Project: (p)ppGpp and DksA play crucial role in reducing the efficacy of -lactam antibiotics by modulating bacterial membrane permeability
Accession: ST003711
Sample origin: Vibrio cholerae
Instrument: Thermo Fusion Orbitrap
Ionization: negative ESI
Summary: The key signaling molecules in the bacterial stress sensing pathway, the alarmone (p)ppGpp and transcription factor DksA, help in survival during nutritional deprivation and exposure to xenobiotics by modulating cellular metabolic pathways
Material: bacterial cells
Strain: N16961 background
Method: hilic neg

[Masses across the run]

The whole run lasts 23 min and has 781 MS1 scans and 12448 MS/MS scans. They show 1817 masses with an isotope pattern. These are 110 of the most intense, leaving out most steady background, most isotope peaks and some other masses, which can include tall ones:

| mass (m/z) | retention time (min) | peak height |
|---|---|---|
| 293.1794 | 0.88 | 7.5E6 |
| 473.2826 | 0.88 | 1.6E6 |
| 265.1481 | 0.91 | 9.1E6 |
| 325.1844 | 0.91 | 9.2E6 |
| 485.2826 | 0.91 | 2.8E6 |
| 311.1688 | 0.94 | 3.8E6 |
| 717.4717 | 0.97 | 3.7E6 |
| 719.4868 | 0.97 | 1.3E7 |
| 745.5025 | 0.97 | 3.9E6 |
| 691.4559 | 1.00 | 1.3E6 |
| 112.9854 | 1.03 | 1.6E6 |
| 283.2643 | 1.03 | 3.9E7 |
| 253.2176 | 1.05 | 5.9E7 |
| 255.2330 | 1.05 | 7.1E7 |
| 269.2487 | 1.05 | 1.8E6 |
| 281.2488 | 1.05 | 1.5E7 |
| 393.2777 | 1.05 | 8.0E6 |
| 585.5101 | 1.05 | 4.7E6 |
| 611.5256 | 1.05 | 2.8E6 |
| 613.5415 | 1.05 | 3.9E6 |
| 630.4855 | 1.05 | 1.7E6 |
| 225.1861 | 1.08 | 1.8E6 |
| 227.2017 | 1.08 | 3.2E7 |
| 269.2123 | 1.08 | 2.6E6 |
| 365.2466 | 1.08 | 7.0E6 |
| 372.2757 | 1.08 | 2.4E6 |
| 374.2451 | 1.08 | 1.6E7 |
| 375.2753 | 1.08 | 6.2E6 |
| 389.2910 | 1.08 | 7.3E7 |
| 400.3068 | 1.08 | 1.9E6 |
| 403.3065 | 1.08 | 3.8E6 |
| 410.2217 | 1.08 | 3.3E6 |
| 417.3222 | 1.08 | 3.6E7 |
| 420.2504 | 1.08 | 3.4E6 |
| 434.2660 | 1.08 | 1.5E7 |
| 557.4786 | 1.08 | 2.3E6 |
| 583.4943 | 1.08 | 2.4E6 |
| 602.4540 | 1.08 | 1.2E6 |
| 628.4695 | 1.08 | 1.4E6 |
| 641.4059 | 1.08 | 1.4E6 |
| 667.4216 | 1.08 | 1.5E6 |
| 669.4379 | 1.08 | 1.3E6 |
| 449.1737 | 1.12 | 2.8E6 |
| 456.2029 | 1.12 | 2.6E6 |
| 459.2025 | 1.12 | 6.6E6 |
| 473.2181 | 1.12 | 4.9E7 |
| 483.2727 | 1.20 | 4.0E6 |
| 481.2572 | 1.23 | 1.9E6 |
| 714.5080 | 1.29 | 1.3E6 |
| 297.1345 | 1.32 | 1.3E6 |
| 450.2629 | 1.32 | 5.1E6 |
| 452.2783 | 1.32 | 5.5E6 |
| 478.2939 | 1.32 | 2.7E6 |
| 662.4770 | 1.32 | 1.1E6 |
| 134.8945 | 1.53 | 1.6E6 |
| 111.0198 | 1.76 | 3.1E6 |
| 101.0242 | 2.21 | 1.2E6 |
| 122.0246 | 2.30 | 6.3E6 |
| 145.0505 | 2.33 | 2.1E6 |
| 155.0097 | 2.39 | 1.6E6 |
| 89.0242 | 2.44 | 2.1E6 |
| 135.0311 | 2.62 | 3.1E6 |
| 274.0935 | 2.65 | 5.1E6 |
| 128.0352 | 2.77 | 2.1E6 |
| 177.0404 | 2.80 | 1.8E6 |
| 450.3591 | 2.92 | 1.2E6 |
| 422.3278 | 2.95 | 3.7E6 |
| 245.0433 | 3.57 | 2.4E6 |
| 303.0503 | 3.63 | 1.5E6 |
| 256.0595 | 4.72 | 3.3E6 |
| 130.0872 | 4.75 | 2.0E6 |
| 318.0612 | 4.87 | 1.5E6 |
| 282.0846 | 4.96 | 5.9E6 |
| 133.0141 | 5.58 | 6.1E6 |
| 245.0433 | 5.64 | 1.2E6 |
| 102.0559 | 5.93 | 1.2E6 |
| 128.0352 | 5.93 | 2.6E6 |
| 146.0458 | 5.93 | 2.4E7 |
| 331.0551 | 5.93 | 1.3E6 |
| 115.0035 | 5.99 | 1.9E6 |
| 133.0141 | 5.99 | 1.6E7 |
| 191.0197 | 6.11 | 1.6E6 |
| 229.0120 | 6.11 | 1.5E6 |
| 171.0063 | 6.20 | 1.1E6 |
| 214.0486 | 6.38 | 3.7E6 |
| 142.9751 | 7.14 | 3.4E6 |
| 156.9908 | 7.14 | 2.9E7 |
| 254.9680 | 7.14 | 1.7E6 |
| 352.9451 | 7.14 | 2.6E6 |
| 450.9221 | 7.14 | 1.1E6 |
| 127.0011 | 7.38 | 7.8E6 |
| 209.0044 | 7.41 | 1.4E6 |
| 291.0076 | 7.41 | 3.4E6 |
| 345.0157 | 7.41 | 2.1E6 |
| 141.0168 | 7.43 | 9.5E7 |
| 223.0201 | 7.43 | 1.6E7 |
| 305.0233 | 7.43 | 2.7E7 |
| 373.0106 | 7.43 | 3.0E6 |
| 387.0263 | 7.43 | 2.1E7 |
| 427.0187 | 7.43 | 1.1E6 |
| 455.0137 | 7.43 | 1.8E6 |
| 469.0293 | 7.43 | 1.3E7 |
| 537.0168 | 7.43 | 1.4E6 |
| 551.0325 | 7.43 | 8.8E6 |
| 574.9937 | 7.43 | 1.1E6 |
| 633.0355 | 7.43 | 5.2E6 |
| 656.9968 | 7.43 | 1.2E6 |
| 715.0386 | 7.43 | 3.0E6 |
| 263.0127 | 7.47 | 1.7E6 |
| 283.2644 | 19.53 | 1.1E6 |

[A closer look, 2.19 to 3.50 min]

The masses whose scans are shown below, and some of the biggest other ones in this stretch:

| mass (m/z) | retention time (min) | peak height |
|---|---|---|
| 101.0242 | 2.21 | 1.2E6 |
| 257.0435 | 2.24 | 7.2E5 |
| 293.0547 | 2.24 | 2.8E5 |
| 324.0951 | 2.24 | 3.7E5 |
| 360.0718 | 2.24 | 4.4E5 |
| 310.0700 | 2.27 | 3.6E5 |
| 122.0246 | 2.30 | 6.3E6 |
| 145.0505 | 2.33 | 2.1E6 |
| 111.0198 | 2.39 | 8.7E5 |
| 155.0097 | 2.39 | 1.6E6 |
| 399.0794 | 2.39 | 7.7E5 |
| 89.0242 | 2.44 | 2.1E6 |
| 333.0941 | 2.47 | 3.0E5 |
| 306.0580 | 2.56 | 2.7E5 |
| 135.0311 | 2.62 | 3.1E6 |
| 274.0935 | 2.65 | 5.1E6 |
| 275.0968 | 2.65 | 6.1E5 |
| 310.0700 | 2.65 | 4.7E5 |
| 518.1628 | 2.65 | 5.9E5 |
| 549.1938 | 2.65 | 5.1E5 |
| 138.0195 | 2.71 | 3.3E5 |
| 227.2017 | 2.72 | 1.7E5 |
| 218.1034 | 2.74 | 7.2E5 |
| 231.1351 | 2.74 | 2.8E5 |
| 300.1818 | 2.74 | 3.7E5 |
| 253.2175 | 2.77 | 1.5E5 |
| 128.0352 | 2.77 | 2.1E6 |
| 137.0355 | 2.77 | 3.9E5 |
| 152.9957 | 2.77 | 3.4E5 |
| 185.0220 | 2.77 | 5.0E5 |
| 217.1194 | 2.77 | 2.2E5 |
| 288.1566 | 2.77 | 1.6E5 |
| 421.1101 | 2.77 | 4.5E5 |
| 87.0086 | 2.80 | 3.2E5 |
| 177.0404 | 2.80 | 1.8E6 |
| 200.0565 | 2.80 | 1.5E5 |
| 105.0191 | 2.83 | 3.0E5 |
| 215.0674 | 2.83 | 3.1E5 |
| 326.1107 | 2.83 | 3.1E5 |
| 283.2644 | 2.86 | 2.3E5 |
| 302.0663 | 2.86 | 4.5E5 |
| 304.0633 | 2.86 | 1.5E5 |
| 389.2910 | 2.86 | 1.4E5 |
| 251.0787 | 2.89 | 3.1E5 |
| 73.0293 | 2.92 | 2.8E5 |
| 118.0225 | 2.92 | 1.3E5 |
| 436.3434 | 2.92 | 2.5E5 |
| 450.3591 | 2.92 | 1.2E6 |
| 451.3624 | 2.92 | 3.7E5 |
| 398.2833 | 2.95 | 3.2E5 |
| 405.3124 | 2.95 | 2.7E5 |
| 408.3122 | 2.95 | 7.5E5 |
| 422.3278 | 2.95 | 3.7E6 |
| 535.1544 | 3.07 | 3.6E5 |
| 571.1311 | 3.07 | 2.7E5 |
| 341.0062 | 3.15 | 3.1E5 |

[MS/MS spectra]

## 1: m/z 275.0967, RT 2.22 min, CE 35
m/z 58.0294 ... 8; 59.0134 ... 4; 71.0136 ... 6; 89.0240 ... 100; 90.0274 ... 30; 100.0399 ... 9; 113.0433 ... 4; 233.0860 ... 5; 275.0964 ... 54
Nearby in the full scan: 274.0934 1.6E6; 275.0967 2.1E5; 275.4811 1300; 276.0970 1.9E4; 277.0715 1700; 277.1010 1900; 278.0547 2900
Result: C11H16NO7-; most likely C11H17NO7 as [M-H]-. No structure assigned. The selected precursor is its M+1 isotope peak.

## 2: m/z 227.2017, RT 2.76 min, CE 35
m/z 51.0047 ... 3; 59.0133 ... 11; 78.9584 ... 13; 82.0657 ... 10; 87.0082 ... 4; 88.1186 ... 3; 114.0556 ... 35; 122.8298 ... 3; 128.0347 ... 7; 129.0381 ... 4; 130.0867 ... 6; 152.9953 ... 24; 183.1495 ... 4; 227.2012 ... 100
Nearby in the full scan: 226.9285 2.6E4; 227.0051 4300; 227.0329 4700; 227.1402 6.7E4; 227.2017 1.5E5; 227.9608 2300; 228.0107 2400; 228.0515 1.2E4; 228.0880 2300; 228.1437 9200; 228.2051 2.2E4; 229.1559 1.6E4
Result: C14H27O2-; most likely C14H28O2 as [M-H]-. No structure assigned.

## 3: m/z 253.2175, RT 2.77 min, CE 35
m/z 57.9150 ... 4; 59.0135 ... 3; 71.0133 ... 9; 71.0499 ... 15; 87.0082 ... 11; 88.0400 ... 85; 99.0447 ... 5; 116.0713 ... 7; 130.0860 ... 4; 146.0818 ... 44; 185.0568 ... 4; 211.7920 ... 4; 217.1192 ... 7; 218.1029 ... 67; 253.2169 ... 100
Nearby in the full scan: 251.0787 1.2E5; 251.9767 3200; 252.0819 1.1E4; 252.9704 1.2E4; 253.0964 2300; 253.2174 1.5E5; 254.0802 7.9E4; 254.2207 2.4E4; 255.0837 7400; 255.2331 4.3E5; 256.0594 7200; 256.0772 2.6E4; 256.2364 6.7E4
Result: Ion formula C16H29O2-; adduct and structure open. Much of the strong signal is not assigned to this ion.

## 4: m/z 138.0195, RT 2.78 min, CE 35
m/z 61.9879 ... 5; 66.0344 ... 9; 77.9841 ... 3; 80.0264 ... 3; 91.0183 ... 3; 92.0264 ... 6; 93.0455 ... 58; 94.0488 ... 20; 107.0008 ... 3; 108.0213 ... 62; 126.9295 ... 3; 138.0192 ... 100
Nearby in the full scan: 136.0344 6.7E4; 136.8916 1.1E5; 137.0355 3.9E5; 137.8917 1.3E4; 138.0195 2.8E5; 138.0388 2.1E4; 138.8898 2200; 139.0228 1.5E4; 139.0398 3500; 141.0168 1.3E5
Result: C6H4NO3-; most likely C6H5NO3 as [M-H]-. No structure assigned.

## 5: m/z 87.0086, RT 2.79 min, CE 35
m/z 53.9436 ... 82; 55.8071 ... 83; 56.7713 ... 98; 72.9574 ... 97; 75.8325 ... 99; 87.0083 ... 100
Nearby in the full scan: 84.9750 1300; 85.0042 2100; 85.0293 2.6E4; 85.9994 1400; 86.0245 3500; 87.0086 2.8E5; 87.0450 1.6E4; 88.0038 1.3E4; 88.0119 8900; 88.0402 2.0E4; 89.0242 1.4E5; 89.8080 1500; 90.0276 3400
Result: Ion formula C3H3O3-; adduct and structure open. May be an in-source fragment. Much of the strong signal is not assigned to this ion.

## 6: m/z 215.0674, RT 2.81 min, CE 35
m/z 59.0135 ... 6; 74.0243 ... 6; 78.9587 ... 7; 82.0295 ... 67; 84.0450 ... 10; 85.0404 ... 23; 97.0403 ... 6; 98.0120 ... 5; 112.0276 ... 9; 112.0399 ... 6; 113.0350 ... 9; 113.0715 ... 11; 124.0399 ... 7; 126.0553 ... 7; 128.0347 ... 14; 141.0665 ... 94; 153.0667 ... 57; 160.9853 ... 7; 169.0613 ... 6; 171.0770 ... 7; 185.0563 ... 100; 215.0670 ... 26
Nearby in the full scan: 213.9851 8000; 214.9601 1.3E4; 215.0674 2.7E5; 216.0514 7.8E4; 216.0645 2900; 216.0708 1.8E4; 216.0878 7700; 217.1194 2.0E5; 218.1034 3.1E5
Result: Ion formula C8H11N2O5-; adduct and structure open.
Fragment ions: 215.0670: C8H11N2O5- precursor | 185.0563: C7H9N2O4- (loss of CH2O) | 171.0770: C7H11N2O3- (loss of CO2) | 169.0613: C7H9N2O3- (loss of CH2O2) | 153.0667: C7H9N2O2- (loss of CH2O3) | 141.0665: C6H9N2O2- (loss of C2H2O3) | 128.0347: C5H6NO3- (loss of C3H5NO2) | 126.0553: C6H8NO2- (loss of C2H3NO3) | 124.0399: C6H6NO2- (loss of C2H5NO3) | 113.0715: C5H9N2O- | 113.0350: C4H5N2O2- | 112.0399: C5H6NO2- | 97.0403: C4H5N2O- | 85.0404: C3H5N2O- | 84.0450: C4H6NO- | 82.0295: C4H4NO- | 74.0243: C2H4NO2- | 59.0135: C2H3O2-

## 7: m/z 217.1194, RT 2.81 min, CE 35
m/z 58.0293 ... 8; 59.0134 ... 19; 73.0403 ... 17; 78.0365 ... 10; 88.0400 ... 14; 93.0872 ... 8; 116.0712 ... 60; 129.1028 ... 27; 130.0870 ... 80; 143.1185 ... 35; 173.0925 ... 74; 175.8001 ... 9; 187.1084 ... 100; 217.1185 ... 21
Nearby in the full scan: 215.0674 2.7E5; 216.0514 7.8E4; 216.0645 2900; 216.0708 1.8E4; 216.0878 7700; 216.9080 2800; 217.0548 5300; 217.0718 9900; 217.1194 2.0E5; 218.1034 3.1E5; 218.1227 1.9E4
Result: C9H17N2O4-; most likely C9H18N2O4 as [M-H]-. No structure assigned. Class: Carboxylic acids and derivatives.
Fragment ions: 217.1185: C9H17N2O4- precursor | 187.1084: C8H15N2O3- (loss of CH2O) | 173.0925: C7H13N2O3- (loss of C2H4O) | 143.1185: C7H15N2O- (loss of C2H2O3) | 130.0870: C6H12NO2- (loss of C3H5NO2) | 129.1028: C6H13N2O- (loss of C3H4O3) | 116.0712: C5H10NO2- | 88.0400: C3H6NO2- | 73.0403: C2H5N2O- | 59.0134: C2H3O2- | 58.0293: C2H4NO-
Ranked candidates for C9H18N2O4 [M-H]-: Serylleucine, CC(C)CC(NC(=O)C(N)CO)C(=O)O, p=0.23 | Ser-Ile, CCC(C)C(NC(=O)C(N)CO)C(=O)O, p=0.06 | something else, p=0.71

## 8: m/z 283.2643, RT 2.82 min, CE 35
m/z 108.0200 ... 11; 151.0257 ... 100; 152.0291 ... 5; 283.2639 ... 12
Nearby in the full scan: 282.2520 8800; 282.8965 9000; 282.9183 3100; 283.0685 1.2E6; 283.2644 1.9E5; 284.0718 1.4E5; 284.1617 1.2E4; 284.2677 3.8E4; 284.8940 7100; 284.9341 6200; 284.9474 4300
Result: Ion formula probably C18H35O2-. Much of the strong signal is not assigned to this ion. The spectrum may be mixed.

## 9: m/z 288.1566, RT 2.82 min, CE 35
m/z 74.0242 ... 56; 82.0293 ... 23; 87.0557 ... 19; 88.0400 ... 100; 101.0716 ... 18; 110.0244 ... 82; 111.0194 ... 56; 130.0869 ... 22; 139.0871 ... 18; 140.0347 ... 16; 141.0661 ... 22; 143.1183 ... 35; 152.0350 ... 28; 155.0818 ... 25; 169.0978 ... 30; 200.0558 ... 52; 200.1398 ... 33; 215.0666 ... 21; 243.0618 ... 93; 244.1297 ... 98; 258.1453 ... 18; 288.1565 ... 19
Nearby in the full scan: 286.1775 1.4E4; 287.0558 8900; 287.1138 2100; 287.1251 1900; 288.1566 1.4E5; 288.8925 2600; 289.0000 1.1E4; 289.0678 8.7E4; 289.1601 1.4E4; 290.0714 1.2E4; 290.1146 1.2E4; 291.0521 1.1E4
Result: Ion formula probably C12H22N3O5-. This spectrum alone may not be enough to confirm it.
Fragment ions: 288.1565: C12H22N3O5- precursor | 258.1453: C11H20N3O4- (loss of CH2O) | 244.1297: C10H18N3O4- (loss of C2H4O) | 215.0666: C8H11N2O5- (loss of C4H11N) | 200.1398: C9H18N3O2- (loss of C3H4O3) | 200.0558: C8H10NO5- (loss of C4H12N2) | 169.0978: C8H13N2O2- | 155.0818: C7H11N2O2- | 152.0350: C7H6NO3- | 143.1183: C7H15N2O- | 141.0661: C6H9N2O2- | 140.0347: C6H6NO3- | 139.0871: C7H11N2O- | 130.0869: C6H12NO2- | 111.0194: C4H3N2O2- | 110.0244: C5H4NO2- | 101.0716: C4H9N2O- | 88.0400: C3H6NO2- | 87.0557: C3H7N2O- | 82.0293: C4H4NO- | 74.0242: C2H4NO2-
Ranked candidates for C12H23N3O5 [M-H]-: Ala-Thr-Val, CC(N)C(=O)NC(C(=O)NC(C(=O)O)C(C)C)C(C)O, p=0.26 | Thr-Ala-Val, CC(NC(=O)C(N)C(C)O)C(=O)NC(C(=O)O)C(C)C, p=0.04 | something else, p=0.70

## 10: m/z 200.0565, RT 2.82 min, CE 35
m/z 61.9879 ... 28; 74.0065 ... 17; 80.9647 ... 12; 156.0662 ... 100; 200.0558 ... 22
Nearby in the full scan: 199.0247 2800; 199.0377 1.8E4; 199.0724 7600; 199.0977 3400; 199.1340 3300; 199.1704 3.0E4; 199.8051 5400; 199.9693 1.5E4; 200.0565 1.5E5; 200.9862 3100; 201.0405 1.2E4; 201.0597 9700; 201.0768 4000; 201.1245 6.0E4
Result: Appears at about the same time as scan 9, whose fragments include this mass, so it may be a piece broken off in the ion source. From this scan alone: Ion formula probably C8H10NO5-. May be an in-source fragment.
Fragment ions: 200.0558: C8H10NO5- precursor | 156.0662: C7H10NO3- (loss of CO2)

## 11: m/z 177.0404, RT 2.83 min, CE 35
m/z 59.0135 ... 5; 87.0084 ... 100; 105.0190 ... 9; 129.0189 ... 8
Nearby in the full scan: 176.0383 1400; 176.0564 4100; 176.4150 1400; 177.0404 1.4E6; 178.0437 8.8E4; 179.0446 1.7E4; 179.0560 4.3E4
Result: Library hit: 2-keto-3-deoxy-d-gluconic acid; C6H10O6; [M-H]-; O=C(O)C(=O)CC(O)C(O)CO.
Fragment ions: 129.0189: C5H5O4- (loss of CH4O2) | 87.0084: C3H3O3- (loss of C3H6O3) | 59.0135: C2H3O2- acetate or sugar cross-ring ion

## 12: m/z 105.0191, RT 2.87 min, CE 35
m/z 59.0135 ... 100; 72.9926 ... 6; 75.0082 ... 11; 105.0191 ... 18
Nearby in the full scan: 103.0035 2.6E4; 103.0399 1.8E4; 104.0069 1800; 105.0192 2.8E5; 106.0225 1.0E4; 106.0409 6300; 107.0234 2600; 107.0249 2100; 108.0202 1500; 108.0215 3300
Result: Ion formula C3H5O4-; adduct and structure open.
Fragment ions: 105.0191: C3H5O4- precursor | 75.0082: C2H3O3- (loss of CH2O) | 72.9926: C2HO3- (loss of CH4O) | 59.0135: C2H3O2- (loss of CH2O2)

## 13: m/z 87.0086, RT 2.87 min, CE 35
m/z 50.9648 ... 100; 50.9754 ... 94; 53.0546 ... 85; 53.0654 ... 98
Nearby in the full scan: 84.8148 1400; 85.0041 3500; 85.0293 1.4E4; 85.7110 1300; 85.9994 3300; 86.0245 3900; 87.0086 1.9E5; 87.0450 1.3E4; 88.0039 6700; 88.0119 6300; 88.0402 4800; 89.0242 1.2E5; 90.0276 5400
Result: Appears at about the same time as scan 11, whose fragments include this mass, so it may be a piece formed before the scan. Going by this scan only: Ion formula probably C3H3O3-. This ion alone may not settle the call. Much of the strong signal is not assigned to this ion.

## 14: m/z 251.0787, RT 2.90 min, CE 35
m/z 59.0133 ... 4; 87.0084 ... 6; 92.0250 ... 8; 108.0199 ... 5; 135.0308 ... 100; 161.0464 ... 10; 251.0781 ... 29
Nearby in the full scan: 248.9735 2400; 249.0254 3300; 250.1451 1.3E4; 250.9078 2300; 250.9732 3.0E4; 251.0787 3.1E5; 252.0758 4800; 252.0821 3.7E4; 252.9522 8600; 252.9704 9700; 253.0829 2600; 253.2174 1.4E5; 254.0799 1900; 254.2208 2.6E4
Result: Deoxyinosine, C10H12N4O4, [M-H]-, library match (level 2). SMILES O=c1[nH]cnc2c1ncn2C1CC(O)C(CO)O1.
Fragment ions: 251.0781: C10H11N4O4- precursor | 161.0464: C7H5N4O- (loss of C3H6O3) | 135.0308: C5H3N4O- (*n1cnc2c(=O)[nH]cnc21) | 108.0199: C4H2N3O- | 92.0250: C4H2N3-

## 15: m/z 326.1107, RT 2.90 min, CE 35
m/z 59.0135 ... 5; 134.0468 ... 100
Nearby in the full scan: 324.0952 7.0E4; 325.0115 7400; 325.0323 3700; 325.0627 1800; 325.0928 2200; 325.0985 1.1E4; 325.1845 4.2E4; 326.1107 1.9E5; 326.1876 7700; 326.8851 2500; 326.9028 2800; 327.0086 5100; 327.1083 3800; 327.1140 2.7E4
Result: [M+CH3COO]- of C10H13N5O4, probably Adenosine, Nc1ncnc2c1ncn2C1OC(CO)C(O)C1O. Class: Purine nucleosides.
Fragment ions: 134.0468: C5H4N5- deprotonated adenine | 59.0135: C2H3O2-
Ranked candidates for C10H13N5O4 [M+CH3COO]-: Adenosine, Nc1ncnc2c1ncn2C1OC(CO)C(O)C1O, p=0.72 | something else, p=0.28

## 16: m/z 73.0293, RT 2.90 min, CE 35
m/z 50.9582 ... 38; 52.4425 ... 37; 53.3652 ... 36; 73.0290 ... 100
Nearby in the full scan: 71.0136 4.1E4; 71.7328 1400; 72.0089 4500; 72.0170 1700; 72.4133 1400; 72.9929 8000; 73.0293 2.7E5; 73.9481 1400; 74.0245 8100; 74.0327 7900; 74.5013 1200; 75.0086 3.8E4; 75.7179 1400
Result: Ion formula C3H5O2-; adduct and structure open. May be an in-source fragment. Much of the strong signal is not assigned to this ion.

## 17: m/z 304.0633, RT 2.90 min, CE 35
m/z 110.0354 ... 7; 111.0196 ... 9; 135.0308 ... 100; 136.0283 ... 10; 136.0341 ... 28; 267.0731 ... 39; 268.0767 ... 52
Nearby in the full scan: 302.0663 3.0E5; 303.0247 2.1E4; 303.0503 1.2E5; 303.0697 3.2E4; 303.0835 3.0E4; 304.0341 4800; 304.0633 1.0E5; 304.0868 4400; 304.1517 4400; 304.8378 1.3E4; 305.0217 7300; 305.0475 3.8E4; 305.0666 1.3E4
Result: Ion formula probably C10H13ClN5O4-. The selected precursor is its M+2 isotope peak.

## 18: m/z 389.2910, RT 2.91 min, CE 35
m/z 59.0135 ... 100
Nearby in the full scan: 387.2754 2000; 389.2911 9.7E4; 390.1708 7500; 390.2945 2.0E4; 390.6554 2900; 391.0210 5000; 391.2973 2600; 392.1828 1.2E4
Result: Ion formula C21H41O6-; adduct and structure open.
Fragment ions: 59.0135: C2H3O2-

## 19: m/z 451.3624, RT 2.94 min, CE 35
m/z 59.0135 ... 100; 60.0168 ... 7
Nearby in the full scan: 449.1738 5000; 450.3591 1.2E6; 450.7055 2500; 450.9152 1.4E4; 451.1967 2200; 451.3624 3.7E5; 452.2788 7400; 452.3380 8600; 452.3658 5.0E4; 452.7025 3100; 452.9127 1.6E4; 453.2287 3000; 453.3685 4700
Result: Ion formula C27H48NO4-; adduct and structure open. The selected precursor is its M+1 isotope peak.

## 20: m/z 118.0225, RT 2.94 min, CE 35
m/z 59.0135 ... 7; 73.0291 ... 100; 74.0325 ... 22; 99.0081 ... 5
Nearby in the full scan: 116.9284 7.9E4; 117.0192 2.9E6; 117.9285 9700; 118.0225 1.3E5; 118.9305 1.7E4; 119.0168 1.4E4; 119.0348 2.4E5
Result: [M-H]- of C4H6O4, probably Succinic acid, O=C(O)CCC(=O)O. The selected precursor is its M+1 isotope peak.

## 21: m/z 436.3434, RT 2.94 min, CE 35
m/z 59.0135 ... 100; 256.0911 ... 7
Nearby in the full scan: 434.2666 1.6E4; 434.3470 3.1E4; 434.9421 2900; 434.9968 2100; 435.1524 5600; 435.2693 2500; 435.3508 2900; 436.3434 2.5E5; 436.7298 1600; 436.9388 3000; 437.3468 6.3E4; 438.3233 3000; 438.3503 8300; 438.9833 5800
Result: Ion formula probably C26H46NO4-. A better scan would help confirm this.
Fragment ions: 59.0135: C2H3O2-

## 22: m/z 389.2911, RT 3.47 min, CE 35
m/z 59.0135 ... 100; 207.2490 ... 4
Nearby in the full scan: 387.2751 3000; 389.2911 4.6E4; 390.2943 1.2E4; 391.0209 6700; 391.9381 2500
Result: Ion formula C21H41O6-; adduct and structure open.
Fragment ions: 59.0135: C2H3O2-

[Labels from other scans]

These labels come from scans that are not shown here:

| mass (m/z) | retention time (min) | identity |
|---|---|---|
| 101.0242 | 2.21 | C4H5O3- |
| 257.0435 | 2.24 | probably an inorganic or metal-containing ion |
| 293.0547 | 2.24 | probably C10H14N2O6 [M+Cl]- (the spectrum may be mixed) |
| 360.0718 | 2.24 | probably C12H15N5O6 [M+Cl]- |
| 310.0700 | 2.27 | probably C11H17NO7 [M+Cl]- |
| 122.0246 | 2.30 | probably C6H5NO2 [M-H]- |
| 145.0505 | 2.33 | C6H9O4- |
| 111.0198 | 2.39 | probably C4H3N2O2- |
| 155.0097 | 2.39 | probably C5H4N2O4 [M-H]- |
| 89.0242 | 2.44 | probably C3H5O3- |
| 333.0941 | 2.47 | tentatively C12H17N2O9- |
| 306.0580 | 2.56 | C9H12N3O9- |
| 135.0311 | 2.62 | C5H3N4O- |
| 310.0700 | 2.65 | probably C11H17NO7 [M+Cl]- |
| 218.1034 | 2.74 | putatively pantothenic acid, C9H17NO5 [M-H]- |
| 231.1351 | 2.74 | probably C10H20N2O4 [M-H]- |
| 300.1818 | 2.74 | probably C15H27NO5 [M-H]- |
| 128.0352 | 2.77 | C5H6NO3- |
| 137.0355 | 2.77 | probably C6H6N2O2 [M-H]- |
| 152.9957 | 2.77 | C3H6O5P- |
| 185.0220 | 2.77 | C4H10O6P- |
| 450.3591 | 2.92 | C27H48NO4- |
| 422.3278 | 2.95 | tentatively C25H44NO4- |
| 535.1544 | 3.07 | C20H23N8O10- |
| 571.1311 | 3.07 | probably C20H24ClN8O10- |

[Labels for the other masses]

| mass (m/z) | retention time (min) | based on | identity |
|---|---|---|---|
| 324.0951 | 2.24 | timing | probably [M-H]- of the molecule that gives 360.0718 (C12H15N5O6) |
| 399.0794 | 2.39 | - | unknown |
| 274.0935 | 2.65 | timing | probably [M-H]- of the molecule that gives 310.0700 (C11H17NO7) |
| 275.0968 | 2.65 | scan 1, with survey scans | probably an isotope peak of 274.0935 |
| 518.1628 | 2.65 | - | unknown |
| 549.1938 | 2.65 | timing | probably [2M-H]- of the molecule that gives 310.0700 (C11H17NO7) |
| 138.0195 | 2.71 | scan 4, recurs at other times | probably C6H5NO3 [M-H]- (perhaps background, or a peak's tail) |
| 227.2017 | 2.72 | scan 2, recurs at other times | probably C14H28O2 [M-H]- (perhaps background, or a peak's tail) |
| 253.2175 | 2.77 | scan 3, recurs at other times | probably C16H29O2- (the spectrum may be mixed) (perhaps background, or a peak's tail) |
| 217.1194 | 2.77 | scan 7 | probably C9H18N2O4 [M-H]- |
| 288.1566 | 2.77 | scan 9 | tentatively C12H22N3O5- |
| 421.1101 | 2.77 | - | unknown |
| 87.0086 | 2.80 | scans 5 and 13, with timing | C3H3O3-, probably an in-source fragment of the molecule that gives 177.0404 (putatively 2-keto-3-deoxy-d-gluconic acid) |
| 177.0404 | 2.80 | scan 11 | putatively 2-keto-3-deoxy-d-gluconic acid, C6H10O6 [M-H]- |
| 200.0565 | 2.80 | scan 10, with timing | C8H10NO5-, probably an in-source fragment of the molecule that gives 288.1566 (tentatively C12H22N3O5-) |
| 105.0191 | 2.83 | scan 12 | C3H5O4- |
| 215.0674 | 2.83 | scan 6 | C8H11N2O5- |
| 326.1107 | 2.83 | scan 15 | likely Adenosine, C10H13N5O4 [M+CH3COO]- |
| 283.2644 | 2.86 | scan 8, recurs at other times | tentatively C18H35O2- (the spectrum may be mixed) (perhaps background, or a peak's tail) |
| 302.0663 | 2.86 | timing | probably [M+Cl]- of the molecule that gives 326.1107 (likely Adenosine) |
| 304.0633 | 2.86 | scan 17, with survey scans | probably an isotope peak of 302.0663 |
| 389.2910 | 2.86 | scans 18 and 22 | C21H41O6- |
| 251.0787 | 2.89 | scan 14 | putatively Deoxyinosine, C10H12N4O4 [M-H]- |
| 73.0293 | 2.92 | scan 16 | probably C3H5O2- (the spectrum may be mixed) |
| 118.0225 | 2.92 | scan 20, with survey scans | probably an isotope peak of 117.0192 |
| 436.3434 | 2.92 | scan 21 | tentatively C26H46NO4- |
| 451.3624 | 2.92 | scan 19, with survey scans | probably an isotope peak of 450.3591 |
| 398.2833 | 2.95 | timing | probably [M+Cl]- of the molecule that gives 422.3278 (tentatively C23H41NO2) |
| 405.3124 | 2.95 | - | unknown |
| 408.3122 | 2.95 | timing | probably [M+HCOO]- of the molecule that gives 422.3278 (tentatively C23H41NO2) |
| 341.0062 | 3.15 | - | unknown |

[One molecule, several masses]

- At 2.24 min, 2 masses probably come from one molecule, C12H15N5O6: 360.0718 [M+Cl]- and 324.0951 [M-H]-.
- At 2.65 min, 3 masses probably come from one molecule, C11H17NO7: 310.0700 [M+Cl]-, 274.0935 [M-H]- and 549.1938 [2M-H]-.
- At 2.80 min, 2 masses probably come from one molecule, putatively 2-keto-3-deoxy-d-gluconic acid (C6H10O6): 177.0404 [M-H]- and 87.0086 fragment.
- At 2.83 min, 2 masses probably come from one molecule, likely Adenosine (C10H13N5O4): 326.1107 [M+CH3COO]- and 302.0663 [M+Cl]-.
- At 2.95 min, 3 masses probably come from one molecule, C23H41NO2: 422.3278 [M+CH3COO]-, 408.3122 [M+HCOO]- and 398.2833 [M+Cl]-.